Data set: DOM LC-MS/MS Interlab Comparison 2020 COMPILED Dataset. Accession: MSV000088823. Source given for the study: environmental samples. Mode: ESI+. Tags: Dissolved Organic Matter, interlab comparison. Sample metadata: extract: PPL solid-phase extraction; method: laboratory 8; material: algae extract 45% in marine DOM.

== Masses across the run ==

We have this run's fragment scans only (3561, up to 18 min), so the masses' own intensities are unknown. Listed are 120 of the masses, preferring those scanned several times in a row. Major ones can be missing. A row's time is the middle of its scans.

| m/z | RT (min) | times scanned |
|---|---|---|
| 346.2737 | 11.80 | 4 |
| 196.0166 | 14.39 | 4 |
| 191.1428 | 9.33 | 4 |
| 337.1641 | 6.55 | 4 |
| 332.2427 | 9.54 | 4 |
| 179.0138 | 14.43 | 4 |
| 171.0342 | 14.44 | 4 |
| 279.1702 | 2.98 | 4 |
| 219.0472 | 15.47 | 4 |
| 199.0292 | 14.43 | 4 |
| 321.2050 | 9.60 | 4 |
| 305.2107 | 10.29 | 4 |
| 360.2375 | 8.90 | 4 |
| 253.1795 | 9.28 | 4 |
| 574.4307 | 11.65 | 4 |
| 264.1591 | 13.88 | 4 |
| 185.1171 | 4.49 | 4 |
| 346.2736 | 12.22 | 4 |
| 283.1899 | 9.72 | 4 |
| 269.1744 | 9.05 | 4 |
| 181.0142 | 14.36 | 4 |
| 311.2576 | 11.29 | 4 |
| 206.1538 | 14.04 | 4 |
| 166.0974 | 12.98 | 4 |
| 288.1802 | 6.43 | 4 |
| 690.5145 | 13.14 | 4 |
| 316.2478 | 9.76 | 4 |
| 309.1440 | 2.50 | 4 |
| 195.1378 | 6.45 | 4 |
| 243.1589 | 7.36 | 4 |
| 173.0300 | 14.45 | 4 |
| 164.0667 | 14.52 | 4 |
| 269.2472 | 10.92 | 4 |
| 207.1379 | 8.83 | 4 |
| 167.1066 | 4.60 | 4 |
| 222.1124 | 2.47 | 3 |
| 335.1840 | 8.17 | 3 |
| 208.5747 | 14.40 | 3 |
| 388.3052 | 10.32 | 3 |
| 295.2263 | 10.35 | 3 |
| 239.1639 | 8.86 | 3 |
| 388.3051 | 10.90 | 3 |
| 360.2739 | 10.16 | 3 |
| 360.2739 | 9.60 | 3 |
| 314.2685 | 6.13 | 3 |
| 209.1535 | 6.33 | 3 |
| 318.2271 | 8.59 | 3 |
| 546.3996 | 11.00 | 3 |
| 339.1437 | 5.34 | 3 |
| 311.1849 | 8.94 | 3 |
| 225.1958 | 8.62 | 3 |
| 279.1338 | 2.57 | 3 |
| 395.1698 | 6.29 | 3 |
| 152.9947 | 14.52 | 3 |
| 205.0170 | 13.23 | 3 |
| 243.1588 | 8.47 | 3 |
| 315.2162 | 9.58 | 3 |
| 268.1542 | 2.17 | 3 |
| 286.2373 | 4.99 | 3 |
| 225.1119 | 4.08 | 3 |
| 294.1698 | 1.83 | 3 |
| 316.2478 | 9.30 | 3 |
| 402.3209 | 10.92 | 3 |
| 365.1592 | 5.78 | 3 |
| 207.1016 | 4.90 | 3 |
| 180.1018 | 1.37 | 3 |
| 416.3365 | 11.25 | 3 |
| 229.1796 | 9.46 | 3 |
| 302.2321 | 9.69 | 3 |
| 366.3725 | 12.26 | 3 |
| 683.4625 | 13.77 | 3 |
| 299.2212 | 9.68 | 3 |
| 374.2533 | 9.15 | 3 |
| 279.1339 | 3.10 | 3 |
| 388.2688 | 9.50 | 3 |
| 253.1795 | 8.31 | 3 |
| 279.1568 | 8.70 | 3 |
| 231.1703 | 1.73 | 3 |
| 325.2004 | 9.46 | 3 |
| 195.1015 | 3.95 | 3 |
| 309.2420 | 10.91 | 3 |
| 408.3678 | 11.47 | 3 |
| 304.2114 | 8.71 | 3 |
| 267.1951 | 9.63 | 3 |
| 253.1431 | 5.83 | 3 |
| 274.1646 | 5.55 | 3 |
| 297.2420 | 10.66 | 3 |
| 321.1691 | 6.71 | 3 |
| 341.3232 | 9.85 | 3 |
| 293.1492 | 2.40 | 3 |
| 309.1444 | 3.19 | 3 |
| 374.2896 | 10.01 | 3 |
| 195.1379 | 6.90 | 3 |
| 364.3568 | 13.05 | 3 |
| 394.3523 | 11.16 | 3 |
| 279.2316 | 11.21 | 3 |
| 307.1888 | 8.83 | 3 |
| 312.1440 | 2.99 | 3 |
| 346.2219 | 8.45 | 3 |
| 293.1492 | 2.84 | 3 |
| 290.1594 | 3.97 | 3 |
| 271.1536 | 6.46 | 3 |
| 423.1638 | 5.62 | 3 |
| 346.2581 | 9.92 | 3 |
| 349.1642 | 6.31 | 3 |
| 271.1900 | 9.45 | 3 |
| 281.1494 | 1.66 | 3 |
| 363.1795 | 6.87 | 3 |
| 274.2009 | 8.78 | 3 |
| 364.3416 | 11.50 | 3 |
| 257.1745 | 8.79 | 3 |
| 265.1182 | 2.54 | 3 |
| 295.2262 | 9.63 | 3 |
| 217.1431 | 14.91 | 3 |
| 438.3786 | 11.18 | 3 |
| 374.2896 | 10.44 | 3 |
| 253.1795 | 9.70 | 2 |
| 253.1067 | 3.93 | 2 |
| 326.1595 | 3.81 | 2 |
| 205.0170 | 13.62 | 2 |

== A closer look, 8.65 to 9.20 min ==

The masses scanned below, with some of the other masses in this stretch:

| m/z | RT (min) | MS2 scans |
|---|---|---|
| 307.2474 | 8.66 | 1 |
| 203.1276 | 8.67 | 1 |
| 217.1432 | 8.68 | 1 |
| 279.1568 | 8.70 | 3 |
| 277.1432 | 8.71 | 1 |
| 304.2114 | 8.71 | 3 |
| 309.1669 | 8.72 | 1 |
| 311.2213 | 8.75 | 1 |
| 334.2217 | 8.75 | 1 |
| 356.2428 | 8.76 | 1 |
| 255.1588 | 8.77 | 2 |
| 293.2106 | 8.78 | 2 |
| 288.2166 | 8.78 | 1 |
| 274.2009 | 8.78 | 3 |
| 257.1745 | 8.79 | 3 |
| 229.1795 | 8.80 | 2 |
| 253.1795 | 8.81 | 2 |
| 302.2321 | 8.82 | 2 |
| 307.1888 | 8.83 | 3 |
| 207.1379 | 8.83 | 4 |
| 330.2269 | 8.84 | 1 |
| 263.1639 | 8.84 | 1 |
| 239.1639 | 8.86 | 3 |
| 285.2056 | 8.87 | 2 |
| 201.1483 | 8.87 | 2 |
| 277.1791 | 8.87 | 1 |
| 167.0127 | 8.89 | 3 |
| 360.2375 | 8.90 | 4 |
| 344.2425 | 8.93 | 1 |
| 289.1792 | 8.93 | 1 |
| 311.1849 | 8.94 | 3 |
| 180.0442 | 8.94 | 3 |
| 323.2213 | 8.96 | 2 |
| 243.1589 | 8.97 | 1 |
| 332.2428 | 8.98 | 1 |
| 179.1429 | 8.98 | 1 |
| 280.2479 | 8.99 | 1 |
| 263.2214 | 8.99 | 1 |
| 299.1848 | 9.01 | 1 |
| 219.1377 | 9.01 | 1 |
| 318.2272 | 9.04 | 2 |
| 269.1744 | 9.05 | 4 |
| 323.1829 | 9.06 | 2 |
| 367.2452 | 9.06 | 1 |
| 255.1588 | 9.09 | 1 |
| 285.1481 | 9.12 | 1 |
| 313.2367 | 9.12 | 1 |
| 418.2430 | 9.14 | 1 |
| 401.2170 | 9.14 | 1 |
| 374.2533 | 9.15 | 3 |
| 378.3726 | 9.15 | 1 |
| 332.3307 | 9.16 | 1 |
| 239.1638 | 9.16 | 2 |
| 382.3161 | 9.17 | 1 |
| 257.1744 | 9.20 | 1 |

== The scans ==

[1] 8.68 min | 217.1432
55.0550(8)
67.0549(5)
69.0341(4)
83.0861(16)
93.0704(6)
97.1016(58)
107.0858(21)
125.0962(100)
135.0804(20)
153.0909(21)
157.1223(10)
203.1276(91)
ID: Likely Dimethyl azelate, COC(=O)CCCCCCCC(=O)OC (C11H20O4, [M+H]+). Class: Fatty Acyls.
Annotated peaks:
  203.1276 = C10H19O4+ loss of CH2
  157.1223 = C9H17O2+ from *CCCCCCCC(=O)OC
  153.0909 = C9H13O2+
  135.0804 = C9H11O+
  125.0962 = C8H13O+ loss of C3H8O3
  107.0858 = C8H11+
  97.1016 = C7H13+
  93.0704 = C7H9+
  83.0861 = C6H11+
  69.0341 = C4H5O+
  67.0549 = C5H7+
  55.0550 = C4H7+
Ranked candidates for C11H20O4 [M+H]+:
  Dimethyl azelate, COC(=O)CCCCCCCC(=O)OC (0.71)
  10-Methoxy-10-oxodecanoic acid, COC(=O)CCCCCCCCC(=O)O (0.04)
  something else (0.25)

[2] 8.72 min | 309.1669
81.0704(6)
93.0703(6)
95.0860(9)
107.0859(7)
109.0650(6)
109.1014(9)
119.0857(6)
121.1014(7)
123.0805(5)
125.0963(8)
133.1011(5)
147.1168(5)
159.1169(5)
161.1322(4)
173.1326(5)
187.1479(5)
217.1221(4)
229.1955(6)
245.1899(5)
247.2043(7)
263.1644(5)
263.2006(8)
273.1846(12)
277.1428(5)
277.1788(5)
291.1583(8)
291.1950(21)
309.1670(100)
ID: Ion C15H26NaO5+, likely [M+Na]+ of C15H26O5; structure open. Another ion of the same compound would help confirm this.
Annotated peaks:
  309.1670 = precursor
  217.1221 = C14H17O2+
  187.1479 = C14H19+
  173.1326 = C13H17+
  161.1322 = C12H17+
  159.1169 = C12H15+
  147.1168 = C11H15+
  133.1011 = C10H13+
  125.0963 = C8H13O+
  123.0805 = C8H11O+
  121.1014 = C9H13+
  119.0857 = C9H11+
  109.1014 = C8H13+
  109.0650 = C7H9O+
  107.0859 = C8H11+
  95.0860 = C7H11+
  93.0703 = C7H9+
  81.0704 = C6H9+

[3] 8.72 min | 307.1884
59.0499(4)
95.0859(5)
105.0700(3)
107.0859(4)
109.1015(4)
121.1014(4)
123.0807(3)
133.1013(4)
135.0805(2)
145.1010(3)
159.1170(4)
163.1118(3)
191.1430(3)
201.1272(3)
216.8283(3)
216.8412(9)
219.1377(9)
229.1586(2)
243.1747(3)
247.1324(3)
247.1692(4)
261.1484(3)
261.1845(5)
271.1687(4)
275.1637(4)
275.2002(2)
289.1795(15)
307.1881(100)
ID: Ion formula probably C16H28NaO4+. Another ion of the same compound would help confirm this.
Annotated peaks:
  307.1881 = precursor
  247.1692 = C16H23O2+
  229.1586 = C16H21O+
  219.1377 = C14H19O2+
  201.1272 = C14H17O+
  191.1430 = C13H19O+
  163.1118 = C11H15O+
  159.1170 = C12H15+
  145.1010 = C11H13+
  135.0805 = C9H11O+
  133.1013 = C10H13+
  123.0807 = C8H11O+
  121.1014 = C9H13+
  109.1015 = C8H13+
  107.0859 = C8H11+
  105.0700 = C8H9+
  95.0859 = C7H11+
  59.0499 = C3H7O+

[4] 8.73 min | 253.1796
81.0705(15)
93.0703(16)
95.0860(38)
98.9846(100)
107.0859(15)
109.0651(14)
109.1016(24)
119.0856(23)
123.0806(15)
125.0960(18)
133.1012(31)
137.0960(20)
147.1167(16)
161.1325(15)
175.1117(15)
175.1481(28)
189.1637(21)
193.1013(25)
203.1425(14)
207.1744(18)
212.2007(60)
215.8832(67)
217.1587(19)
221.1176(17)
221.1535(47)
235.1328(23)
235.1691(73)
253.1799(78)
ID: Ion C15H25O3+, likely [M+H]+ of C15H24O3; structure open.
Annotated peaks:
  253.1799 = precursor
  235.1691 = C15H23O2+ loss of H2O
  221.1535 = C14H21O2+ loss of CH4O
  217.1587 = C15H21O+ loss of 2 H2O
  207.1744 = C14H23O+ loss of CH2O2
  203.1425 = C14H19O+
  189.1637 = C14H21+ loss of CH2O2 + H2O
  175.1481 = C13H19+ loss of C2H6O3
  175.1117 = C12H15O+
  161.1325 = C12H17+ loss of C3H8O3
  147.1167 = C11H15+
  137.0960 = C9H13O+
  133.1012 = C10H13+
  125.0960 = C8H13O+
  123.0806 = C8H11O+
  119.0856 = C9H11+
  109.1016 = C8H13+
  109.0651 = C7H9O+
  107.0859 = C8H11+
  95.0860 = C7H11+
  93.0703 = C7H9+
  81.0705 = C6H9+

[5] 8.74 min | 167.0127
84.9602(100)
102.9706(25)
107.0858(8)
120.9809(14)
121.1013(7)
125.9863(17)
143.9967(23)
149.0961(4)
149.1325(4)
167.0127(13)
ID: Reads as inorganic or metal-containing ion.

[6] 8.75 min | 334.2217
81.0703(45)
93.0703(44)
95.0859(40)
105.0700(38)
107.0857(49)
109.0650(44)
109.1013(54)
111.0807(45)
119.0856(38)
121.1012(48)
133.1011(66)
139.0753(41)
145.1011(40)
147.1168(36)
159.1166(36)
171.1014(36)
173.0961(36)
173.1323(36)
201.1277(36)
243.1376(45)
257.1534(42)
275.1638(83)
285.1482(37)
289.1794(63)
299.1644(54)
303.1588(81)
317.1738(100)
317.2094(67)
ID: Ion C16H32NO6+, likely [M+NH4]+ of C16H28O6; structure open. This scan alone may not settle the call.
Annotated peaks:
  201.1277 = C14H17O+
  173.1323 = C13H17+
  173.0961 = C12H13O+
  171.1014 = C9H15O3+
  159.1166 = C12H15+
  147.1168 = C11H15+
  145.1011 = C11H13+
  139.0753 = C8H11O2+
  133.1011 = C10H13+
  121.1012 = C9H13+
  119.0856 = C9H11+
  111.0807 = C7H11O+
  109.1013 = C8H13+
  109.0650 = C7H9O+
  107.0857 = C8H11+
  105.0700 = C8H9+
  95.0859 = C7H11+
  93.0703 = C7H9+
  81.0703 = C6H9+

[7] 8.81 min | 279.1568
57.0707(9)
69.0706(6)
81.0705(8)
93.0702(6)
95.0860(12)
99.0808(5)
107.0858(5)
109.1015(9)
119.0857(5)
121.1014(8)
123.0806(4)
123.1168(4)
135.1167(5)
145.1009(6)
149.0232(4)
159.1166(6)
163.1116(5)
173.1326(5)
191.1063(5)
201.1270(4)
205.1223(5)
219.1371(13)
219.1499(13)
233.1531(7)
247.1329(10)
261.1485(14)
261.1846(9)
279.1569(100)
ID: Ion formula probably C14H24NaO4+. Another ion of the same compound would help confirm this.
Annotated peaks:
  279.1569 = precursor
  205.1223 = C13H17O2+
  201.1270 = C14H17O+
  191.1063 = C12H15O2+
  173.1326 = C13H17+
  163.1116 = C11H15O+
  159.1166 = C12H15+
  145.1009 = C11H13+
  135.1167 = C10H15+
  123.1168 = C9H15+
  123.0806 = C8H11O+
  121.1014 = C9H13+
  119.0857 = C9H11+
  109.1015 = C8H13+
  107.0858 = C8H11+
  99.0808 = C6H11O+
  95.0860 = C7H11+
  93.0702 = C7H9+
  81.0705 = C6H9+
  69.0706 = C5H9+
  57.0707 = C4H9+

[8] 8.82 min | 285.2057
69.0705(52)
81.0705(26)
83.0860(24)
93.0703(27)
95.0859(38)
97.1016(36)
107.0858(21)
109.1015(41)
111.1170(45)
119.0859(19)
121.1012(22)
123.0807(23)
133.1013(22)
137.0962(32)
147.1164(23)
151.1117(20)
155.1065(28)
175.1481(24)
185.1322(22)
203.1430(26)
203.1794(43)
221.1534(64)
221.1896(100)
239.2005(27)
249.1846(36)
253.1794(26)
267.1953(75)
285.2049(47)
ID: Ion C16H29O4+, likely [M+H]+ of C16H28O4; structure open.
Annotated peaks:
  285.2049 = precursor
  267.1953 = C16H27O3+ loss of H2O
  253.1794 = C15H25O3+ loss of CH4O
  249.1846 = C16H25O2+ loss of 2 H2O
  239.2005 = C15H27O2+ loss of CH2O2
  221.1896 = C15H25O+ loss of CH2O2 + H2O
  221.1534 = C14H21O2+
  203.1794 = C15H23+
  203.1430 = C14H19O+
  185.1322 = C14H17+
  175.1481 = C13H19+
  155.1065 = C9H15O2+
  151.1117 = C10H15O+
  147.1164 = C11H15+
  137.0962 = C9H13O+
  133.1013 = C10H13+
  123.0807 = C8H11O+
  121.1012 = C9H13+
  119.0859 = C9H11+
  111.1170 = C8H15+
  109.1015 = C8H13+
  107.0858 = C8H11+
  97.1016 = C7H13+
  95.0859 = C7H11+
  93.0703 = C7H9+
  83.0860 = C6H11+
  81.0705 = C6H9+
  69.0705 = C5H9+
Ranked candidates for C16H28O4 [M+H]+:
  dimethyl tetradec-2-enedioate, COC(=O)C=CCCCCCCCCCCC(=O)OC (0.07)
  something else (0.93)

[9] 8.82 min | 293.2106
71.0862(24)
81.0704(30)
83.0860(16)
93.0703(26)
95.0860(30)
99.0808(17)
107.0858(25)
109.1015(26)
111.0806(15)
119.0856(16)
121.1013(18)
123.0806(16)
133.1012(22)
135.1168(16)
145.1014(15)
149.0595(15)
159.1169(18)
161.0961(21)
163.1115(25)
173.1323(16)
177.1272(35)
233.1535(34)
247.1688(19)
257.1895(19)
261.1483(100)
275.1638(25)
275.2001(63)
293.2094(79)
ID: Composition C18H29O3+; not identified further.
Annotated peaks:
  293.2094 = precursor
  275.2001 = C18H27O2+ loss of H2O
  257.1895 = C18H25O+ loss of 2 H2O
  247.1688 = C16H23O2+ loss of C2H6O
  233.1535 = C15H21O2+ loss of C3H8O
  177.1272 = C12H17O+
  173.1323 = C13H17+
  163.1115 = C11H15O+
  161.0961 = C11H13O+
  159.1169 = C12H15+
  149.0595 = C9H9O2+
  145.1014 = C11H13+
  135.1168 = C10H15+
  133.1012 = C10H13+
  123.0806 = C8H11O+
  121.1013 = C9H13+
  119.0856 = C9H11+
  111.0806 = C7H11O+
  109.1015 = C8H13+
  107.0858 = C8H11+
  99.0808 = C6H11O+
  95.0860 = C7H11+
  93.0703 = C7H9+
  83.0860 = C6H11+
  81.0704 = C6H9+
  71.0862 = C5H11+

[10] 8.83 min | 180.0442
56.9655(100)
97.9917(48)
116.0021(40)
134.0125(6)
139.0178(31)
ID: Probably not a sample metabolite as such: calcium adduct ion, CaC6H10N3O+.

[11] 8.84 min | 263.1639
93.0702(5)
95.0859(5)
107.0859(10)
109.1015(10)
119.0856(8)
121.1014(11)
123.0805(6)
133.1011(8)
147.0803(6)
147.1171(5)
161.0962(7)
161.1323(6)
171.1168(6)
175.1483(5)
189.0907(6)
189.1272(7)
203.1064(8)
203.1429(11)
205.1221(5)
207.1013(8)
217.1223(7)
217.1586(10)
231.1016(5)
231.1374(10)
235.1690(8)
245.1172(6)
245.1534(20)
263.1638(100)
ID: Composition C16H23O3+; not identified further.
Annotated peaks:
  263.1638 = precursor
  245.1534 = C16H21O2+ loss of H2O
  235.1690 = C15H23O2+ loss of CO
  231.1374 = C15H19O2+ loss of CH4O
  217.1586 = C15H21O+ loss of CH2O2
  217.1223 = C14H17O2+ loss of C2H6O
  207.1013 = C12H15O3+ loss of C4H8
  205.1221 = C13H17O2+ loss of C3H6O
  203.1429 = C14H19O+ loss of C2H4O2
  203.1064 = C13H15O2+ loss of C3H8O
  189.1272 = C13H17O+ loss of C3H6O2
  189.0907 = C12H13O2+ loss of C4H10O
  175.1483 = C13H19+ loss of C3H4O3
  171.1168 = C13H15+ loss of C3H8O3
  161.1323 = C12H17+
  161.0962 = C11H13O+
  147.1171 = C11H15+
  147.0803 = C10H11O+
  133.1011 = C10H13+
  123.0805 = C8H11O+
  121.1014 = C9H13+
  119.0856 = C9H11+
  109.1015 = C8H13+
  107.0859 = C8H11+
  95.0859 = C7H11+
  93.0702 = C7H9+

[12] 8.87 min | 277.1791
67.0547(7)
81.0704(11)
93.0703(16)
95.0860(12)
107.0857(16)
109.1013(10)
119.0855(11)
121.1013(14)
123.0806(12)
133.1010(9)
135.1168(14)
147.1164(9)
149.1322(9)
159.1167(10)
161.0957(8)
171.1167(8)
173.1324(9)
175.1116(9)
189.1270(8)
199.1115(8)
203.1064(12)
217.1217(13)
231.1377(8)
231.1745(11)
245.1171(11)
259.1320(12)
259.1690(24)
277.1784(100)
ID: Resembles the [M+H-H2O]+ spectrum of a known compound (C=CC(C)(O)CCC=C(C)C1CC=C(C)C(=O)O1, m/z 233.1536); the precursor differs by +C2H4O. That gives C17H25O3+. The link is tentative.
Annotated peaks:
  277.1784 = precursor
  259.1690 = C17H23O2+ loss of H2O
  231.1745 = C16H23O+ loss of CH2O2
  231.1377 = C15H19O2+ loss of C2H6O
  217.1217 = C14H17O2+ loss of C3H8O
  203.1064 = C13H15O2+ loss of C4H10O
  189.1270 = C13H17O+ loss of C4H8O2
  175.1116 = C12H15O+
  173.1324 = C13H17+
  161.0957 = C11H13O+
  159.1167 = C12H15+
  147.1164 = C11H15+
  135.1168 = C10H15+
  133.1010 = C10H13+
  123.0806 = C8H11O+
  121.1013 = C9H13+
  119.0855 = C9H11+
  109.1013 = C8H13+
  107.0857 = C8H11+
  95.0860 = C7H11+
  93.0703 = C7H9+
  81.0704 = C6H9+

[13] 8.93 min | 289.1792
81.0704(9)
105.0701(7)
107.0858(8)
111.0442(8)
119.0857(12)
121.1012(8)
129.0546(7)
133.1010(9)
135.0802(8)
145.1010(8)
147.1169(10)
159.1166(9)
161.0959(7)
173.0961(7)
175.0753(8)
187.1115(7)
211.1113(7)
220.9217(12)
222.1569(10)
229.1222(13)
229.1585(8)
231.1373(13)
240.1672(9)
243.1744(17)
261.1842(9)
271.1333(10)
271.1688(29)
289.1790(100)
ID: Composition C18H25O3+; not identified further.
Annotated peaks:
  289.1790 = precursor
  271.1688 = C18H23O2+ loss of H2O
  243.1744 = C17H23O+ loss of CH2O2
  231.1373 = C15H19O2+ loss of C3H6O
  229.1585 = C16H21O+ loss of C2H4O2
  229.1222 = C15H17O2+ loss of C3H8O
  211.1113 = C15H15O+
  187.1115 = C13H15O+
  175.0753 = C11H11O2+
  173.0961 = C12H13O+
  161.0959 = C11H13O+
  159.1166 = C12H15+
  147.1169 = C11H15+
  145.1010 = C11H13+
  135.0802 = C9H11O+
  133.1010 = C10H13+
  129.0546 = C6H9O3+
  121.1012 = C9H13+
  119.0857 = C9H11+
  111.0442 = C6H7O2+
  107.0858 = C8H11+
  105.0701 = C8H9+
  81.0704 = C6H9+

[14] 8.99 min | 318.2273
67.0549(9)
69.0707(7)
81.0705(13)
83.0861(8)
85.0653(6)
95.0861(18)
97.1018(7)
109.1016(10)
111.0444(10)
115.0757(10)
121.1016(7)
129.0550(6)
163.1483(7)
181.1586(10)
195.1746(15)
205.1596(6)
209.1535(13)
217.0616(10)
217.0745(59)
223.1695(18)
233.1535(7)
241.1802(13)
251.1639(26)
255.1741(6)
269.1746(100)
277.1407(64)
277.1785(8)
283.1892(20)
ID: Ion C16H32NO5+, likely [M+NH4]+ of C16H28O5; structure open.
Annotated peaks:
  269.1746 = C15H25O4+
  251.1639 = C15H23O3+
  241.1802 = C14H25O3+ loss of C2H7NO2
  233.1535 = C15H21O2+
  223.1695 = C14H23O2+
  209.1535 = C13H21O2+
  205.1596 = C14H21O+
  195.1746 = C13H23O+
  181.1586 = C12H21O+
  163.1483 = C12H19+
  129.0550 = C6H9O3+
  121.1016 = C9H13+
  115.0757 = C6H11O2+
  111.0444 = C6H7O2+
  109.1016 = C8H13+
  97.1018 = C7H13+
  95.0861 = C7H11+
  85.0653 = C5H9O+
  83.0861 = C6H11+
  81.0705 = C6H9+
  69.0707 = C5H9+
  67.0549 = C5H7+

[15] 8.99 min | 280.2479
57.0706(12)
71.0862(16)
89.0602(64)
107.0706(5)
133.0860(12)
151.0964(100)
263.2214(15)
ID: Ion C14H34NO4+, likely [M+NH4]+ of C14H30O4; structure open. Class: Organooxygen compounds.
Annotated peaks:
  263.2214 = C14H31O4+ loss of NH3
  151.0964 = C6H15O4+
  107.0706 = C4H11O3+
  71.0862 = C5H11+
  57.0706 = C4H9+
Ranked candidates for C14H30O4 [M+NH4]+:
  2-[2-(2-octoxyethoxy)ethoxy]ethanol, CCCCCCCCOCCOCCOCCO (0.43)
  something else (0.57)

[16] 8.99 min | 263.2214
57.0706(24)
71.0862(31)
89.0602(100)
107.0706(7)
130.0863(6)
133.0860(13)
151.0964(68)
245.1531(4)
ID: Elutes with scan 15, and the two masses fit one molecule, C14H30O4, as [M+NH4]+ there and [M+H]+ here. Tentatively 2-[2-(2-octoxyethoxy)ethoxy]ethanol, CCCCCCCCOCCOCCOCCO (C14H30O4, [M+H]+). Class: Organooxygen compounds.
Annotated peaks:
  151.0964 = C6H15O4+
  107.0706 = C4H11O3+
  71.0862 = C5H11+
  57.0706 = C4H9+
Ranked candidates for C14H30O4 [M+H]+:
  2-[2-(2-octoxyethoxy)ethoxy]ethanol, CCCCCCCCOCCOCCOCCO (0.57)
  2-[2-[2-(2-ethylhexoxy)ethoxy]ethoxy]ethanol, CCCCC(CC)COCCOCCOCCO (0.04)
  something else (0.39)

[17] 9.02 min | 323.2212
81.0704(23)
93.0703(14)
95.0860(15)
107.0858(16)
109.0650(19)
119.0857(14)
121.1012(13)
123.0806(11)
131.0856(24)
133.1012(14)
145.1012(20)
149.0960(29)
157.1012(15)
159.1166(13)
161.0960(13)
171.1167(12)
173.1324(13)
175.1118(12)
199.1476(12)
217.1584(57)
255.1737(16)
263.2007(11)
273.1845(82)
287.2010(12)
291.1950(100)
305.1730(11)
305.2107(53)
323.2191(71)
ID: Precursor loses H2O to 305.2107, CH4O to 291.1950, 2 H2O to 287.2010, C2H4O2 to 263.2007. By mass alone: 173.1324 C13H17+, 161.0960 C11H13O+, 149.0960 C10H13O+, 145.1012 C11H13+, 133.1012 C10H13+, 131.0856 C10H11+, 123.0806 C8H11O+, 121.1012 C9H13+, 119.0857 C9H11+, 109.0650 C7H9O+, 107.0858 C8H11+, 95.0860 C7H11+, 93.0703 C7H9+, 81.0704 C6H9+.

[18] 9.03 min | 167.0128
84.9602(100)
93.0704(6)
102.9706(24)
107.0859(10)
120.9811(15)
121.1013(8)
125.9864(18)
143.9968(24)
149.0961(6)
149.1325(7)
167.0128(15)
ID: Reads as inorganic or metal-containing ion.

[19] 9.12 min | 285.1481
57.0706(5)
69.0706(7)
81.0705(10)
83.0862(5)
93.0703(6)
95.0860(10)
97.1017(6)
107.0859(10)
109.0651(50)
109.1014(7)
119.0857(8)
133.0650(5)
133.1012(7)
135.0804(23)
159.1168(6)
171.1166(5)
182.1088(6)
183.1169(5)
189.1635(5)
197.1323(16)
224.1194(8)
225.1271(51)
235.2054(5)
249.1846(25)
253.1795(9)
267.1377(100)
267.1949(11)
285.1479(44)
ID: Composition C18H21O3+; not identified further.
Annotated peaks:
  285.1479 = precursor
  267.1377 = C18H19O2+ loss of H2O
  225.1271 = C16H17O+ loss of C2H4O2
  197.1323 = C15H17+ loss of C3H4O3
  183.1169 = C14H15+
  171.1166 = C13H15+
  159.1168 = C12H15+
  135.0804 = C9H11O+
  133.1012 = C10H13+
  133.0650 = C9H9O+
  119.0857 = C9H11+
  109.1014 = C8H13+
  109.0651 = C7H9O+
  107.0859 = C8H11+
  97.1017 = C7H13+
  95.0860 = C7H11+
  93.0703 = C7H9+
  83.0862 = C6H11+
  81.0705 = C6H9+
  69.0706 = C5H9+
  57.0706 = C4H9+

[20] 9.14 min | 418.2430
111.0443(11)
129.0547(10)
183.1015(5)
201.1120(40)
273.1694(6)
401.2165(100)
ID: Likely (AA-BD)2 cylic, O=C1CCCCC(=O)OCCCCOC(=O)CCCCC(=O)OCCCCO1 (C20H32O8, [M+NH4]+). Class: Carboxylic acids and derivatives.
Annotated peaks:
  401.2165 = C20H33O8+ loss of NH3
  273.1694 = C14H25O5+
  201.1120 = C10H17O4+
  183.1015 = C10H15O3+
  129.0547 = C6H9O3+
  111.0443 = C6H7O2+
Ranked candidates for C20H32O8 [M+NH4]+:
  (AA-BD)2 cylic, O=C1CCCCC(=O)OCCCCOC(=O)CCCCC(=O)OCCCCO1 (0.70)
  something else (0.30)

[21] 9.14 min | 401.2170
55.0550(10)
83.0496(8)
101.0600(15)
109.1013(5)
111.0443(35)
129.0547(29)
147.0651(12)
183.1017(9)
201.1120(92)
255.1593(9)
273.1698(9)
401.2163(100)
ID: Appears at about the same time as scan 20, and together they fit one molecule, C20H32O8, as [M+NH4]+ there and [M+H]+ here. The ion is then C20H33O8+.
Annotated peaks:
  401.2163 = precursor
  273.1698 = C14H25O5+
  255.1593 = C14H23O4+
  201.1120 = C10H17O4+
  183.1017 = C10H15O3+
  147.0651 = C6H11O4+
  129.0547 = C6H9O3+
  111.0443 = C6H7O2+
  109.1013 = C8H13+
  101.0600 = C5H9O2+
  83.0496 = C5H7O+
  55.0550 = C4H7+

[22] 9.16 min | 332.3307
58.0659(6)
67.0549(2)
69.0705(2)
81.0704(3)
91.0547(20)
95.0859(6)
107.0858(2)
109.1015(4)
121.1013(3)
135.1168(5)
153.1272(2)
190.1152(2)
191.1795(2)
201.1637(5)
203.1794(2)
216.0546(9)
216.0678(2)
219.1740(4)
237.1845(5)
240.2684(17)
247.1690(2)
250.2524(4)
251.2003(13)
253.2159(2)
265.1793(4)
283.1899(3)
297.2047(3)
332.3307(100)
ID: Composition C23H42N+; not identified further. Class: Benzene and substituted derivatives.
Annotated peaks:
  332.3307 = precursor
  250.2524 = C17H32N+ loss of C6H10
  240.2684 = C16H34N+ loss of C7H8
  203.1794 = C15H23+
  191.1795 = C14H23+
  135.1168 = C10H15+
  121.1013 = C9H13+
  109.1015 = C8H13+
  107.0858 = C8H11+
  95.0859 = C7H11+
  91.0547 = C7H7+
  81.0704 = C6H9+
  69.0705 = C5H9+
  67.0549 = C5H7+
  58.0659 = C3H8N+

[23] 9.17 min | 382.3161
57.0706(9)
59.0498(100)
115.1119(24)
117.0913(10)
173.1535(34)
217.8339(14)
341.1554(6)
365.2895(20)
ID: Ion C19H44NO6+, likely [M+NH4]+ of C19H40O6; structure open. Class: Organooxygen compounds.
Annotated peaks:
  365.2895 = C19H41O6+ loss of NH3
  173.1535 = C10H21O2+
  117.0913 = C6H13O2+
  115.1119 = C7H15O+
  59.0498 = C3H7O+
  57.0706 = C4H9+
Ranked candidates for C19H40O6 [M+NH4]+:
  5,8,11,14-tetramethyl-4,7,10,13,16-pentaoxaicosan-2-ol, CCCCOCC(C)OCC(C)OCC(C)OCC(C)OCC(C)O (0.21)
  CCCCOC(C)COC(C)COC(C)COC(C)COC(C)CO (0.10)
  CC(C)COC(C)COC(C)COC(C)COC(C)COC(C)CO (0.06)
  something else (0.63)

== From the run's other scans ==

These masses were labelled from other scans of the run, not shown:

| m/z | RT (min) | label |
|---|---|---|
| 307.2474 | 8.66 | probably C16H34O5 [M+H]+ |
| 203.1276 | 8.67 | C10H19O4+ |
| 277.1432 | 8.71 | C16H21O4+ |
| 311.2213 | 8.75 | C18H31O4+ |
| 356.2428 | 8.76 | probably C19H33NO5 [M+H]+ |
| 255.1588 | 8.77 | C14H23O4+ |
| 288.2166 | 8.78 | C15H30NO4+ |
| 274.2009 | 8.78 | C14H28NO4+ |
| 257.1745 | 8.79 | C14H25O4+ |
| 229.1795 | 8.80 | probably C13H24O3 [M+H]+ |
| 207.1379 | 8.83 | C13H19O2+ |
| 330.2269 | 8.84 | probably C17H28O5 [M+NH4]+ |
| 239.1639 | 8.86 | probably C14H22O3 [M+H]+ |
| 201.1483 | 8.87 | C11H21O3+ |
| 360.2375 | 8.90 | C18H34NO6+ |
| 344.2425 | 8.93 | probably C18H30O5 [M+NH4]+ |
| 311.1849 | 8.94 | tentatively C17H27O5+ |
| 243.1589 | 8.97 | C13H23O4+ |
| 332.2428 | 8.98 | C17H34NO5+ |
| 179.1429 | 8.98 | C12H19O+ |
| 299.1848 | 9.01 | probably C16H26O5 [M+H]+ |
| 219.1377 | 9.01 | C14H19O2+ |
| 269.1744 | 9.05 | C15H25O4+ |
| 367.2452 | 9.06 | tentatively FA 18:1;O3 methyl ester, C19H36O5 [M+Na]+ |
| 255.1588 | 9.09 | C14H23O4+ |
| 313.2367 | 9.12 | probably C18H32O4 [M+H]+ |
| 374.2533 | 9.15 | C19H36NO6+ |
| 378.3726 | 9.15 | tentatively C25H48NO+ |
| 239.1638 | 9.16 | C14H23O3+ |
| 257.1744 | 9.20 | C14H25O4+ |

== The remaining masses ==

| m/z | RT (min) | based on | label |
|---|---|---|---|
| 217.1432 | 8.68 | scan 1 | likely Dimethyl azelate, C11H20O4 [M+H]+ |
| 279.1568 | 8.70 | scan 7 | tentatively C14H24NaO4+ |
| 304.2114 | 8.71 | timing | probably [M+NH4]+ of the molecule that gives 309.1669 (C15H26O5) |
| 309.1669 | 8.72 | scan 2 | probably C15H26O5 [M+Na]+ |
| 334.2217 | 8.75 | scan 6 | probably C16H28O6 [M+NH4]+ |
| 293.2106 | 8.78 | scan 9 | C18H29O3+ |
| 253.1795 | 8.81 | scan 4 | probably C15H24O3 [M+H]+ |
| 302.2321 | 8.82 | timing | probably [M+NH4]+ of the molecule that gives 285.2056 (C16H28O4) |
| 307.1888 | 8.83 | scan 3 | tentatively C16H28NaO4+ |
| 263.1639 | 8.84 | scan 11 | C16H23O3+ |
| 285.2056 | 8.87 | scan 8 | probably C16H28O4 [M+H]+ |
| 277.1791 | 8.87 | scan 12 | C17H25O3+ |
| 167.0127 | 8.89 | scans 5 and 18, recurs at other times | probably an inorganic or metal-containing ion (perhaps background, or a peak's tail) |
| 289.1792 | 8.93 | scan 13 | C18H25O3+ |
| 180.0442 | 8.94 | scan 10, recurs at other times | probably a calcium adduct ion (perhaps background, or a peak's tail) |
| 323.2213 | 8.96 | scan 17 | unknown |
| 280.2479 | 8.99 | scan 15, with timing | probably [M+NH4]+ of the molecule that gives 263.2214 (tentatively 2-[2-(2-octoxyethoxy)ethoxy]ethanol), usually a lab contaminant |
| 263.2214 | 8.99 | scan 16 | tentatively 2-[2-(2-octoxyethoxy)ethoxy]ethanol, C14H30O4 [M+H]+, usually a lab contaminant |
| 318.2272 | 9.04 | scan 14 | probably C16H28O5 [M+NH4]+ |
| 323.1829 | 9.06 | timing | probably [M+Na]+ of the molecule that gives 318.2272 (C16H28O5) |
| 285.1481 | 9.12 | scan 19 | C18H21O3+ |
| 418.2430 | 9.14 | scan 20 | likely (AA-BD)2 cylic, C20H32O8 [M+NH4]+, usually a lab contaminant |
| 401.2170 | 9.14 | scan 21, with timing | probably [M+H]+ of the molecule that gives 418.2430 (likely (AA-BD)2 cylic), usually a lab contaminant |
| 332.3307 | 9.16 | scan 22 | C23H42N+ |
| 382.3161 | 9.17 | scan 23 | probably C19H40O6 [M+NH4]+ |

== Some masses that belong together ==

- At 8.72 min, 2 masses probably come from one molecule, C15H26O5: 309.1669 [M+Na]+ and 304.2114 [M+NH4]+.
- At 8.87 min, 2 masses probably come from one molecule, C16H28O4: 285.2056 [M+H]+ and 302.2321 [M+NH4]+.
- At 8.99 min, 2 masses probably come from one molecule, tentatively 2-[2-(2-octoxyethoxy)ethoxy]ethanol (C14H30O4), usually a lab contaminant: 263.2214 [M+H]+ and 280.2479 [M+NH4]+.
- At 9.04 min, 2 masses probably come from one molecule, C16H28O5: 318.2272 [M+NH4]+ and 323.1829 [M+Na]+.
- At 9.14 min, 2 masses probably come from one molecule, likely (AA-BD)2 cylic (C20H32O8), usually a lab contaminant: 418.2430 [M+NH4]+ and 401.2170 [M+H]+.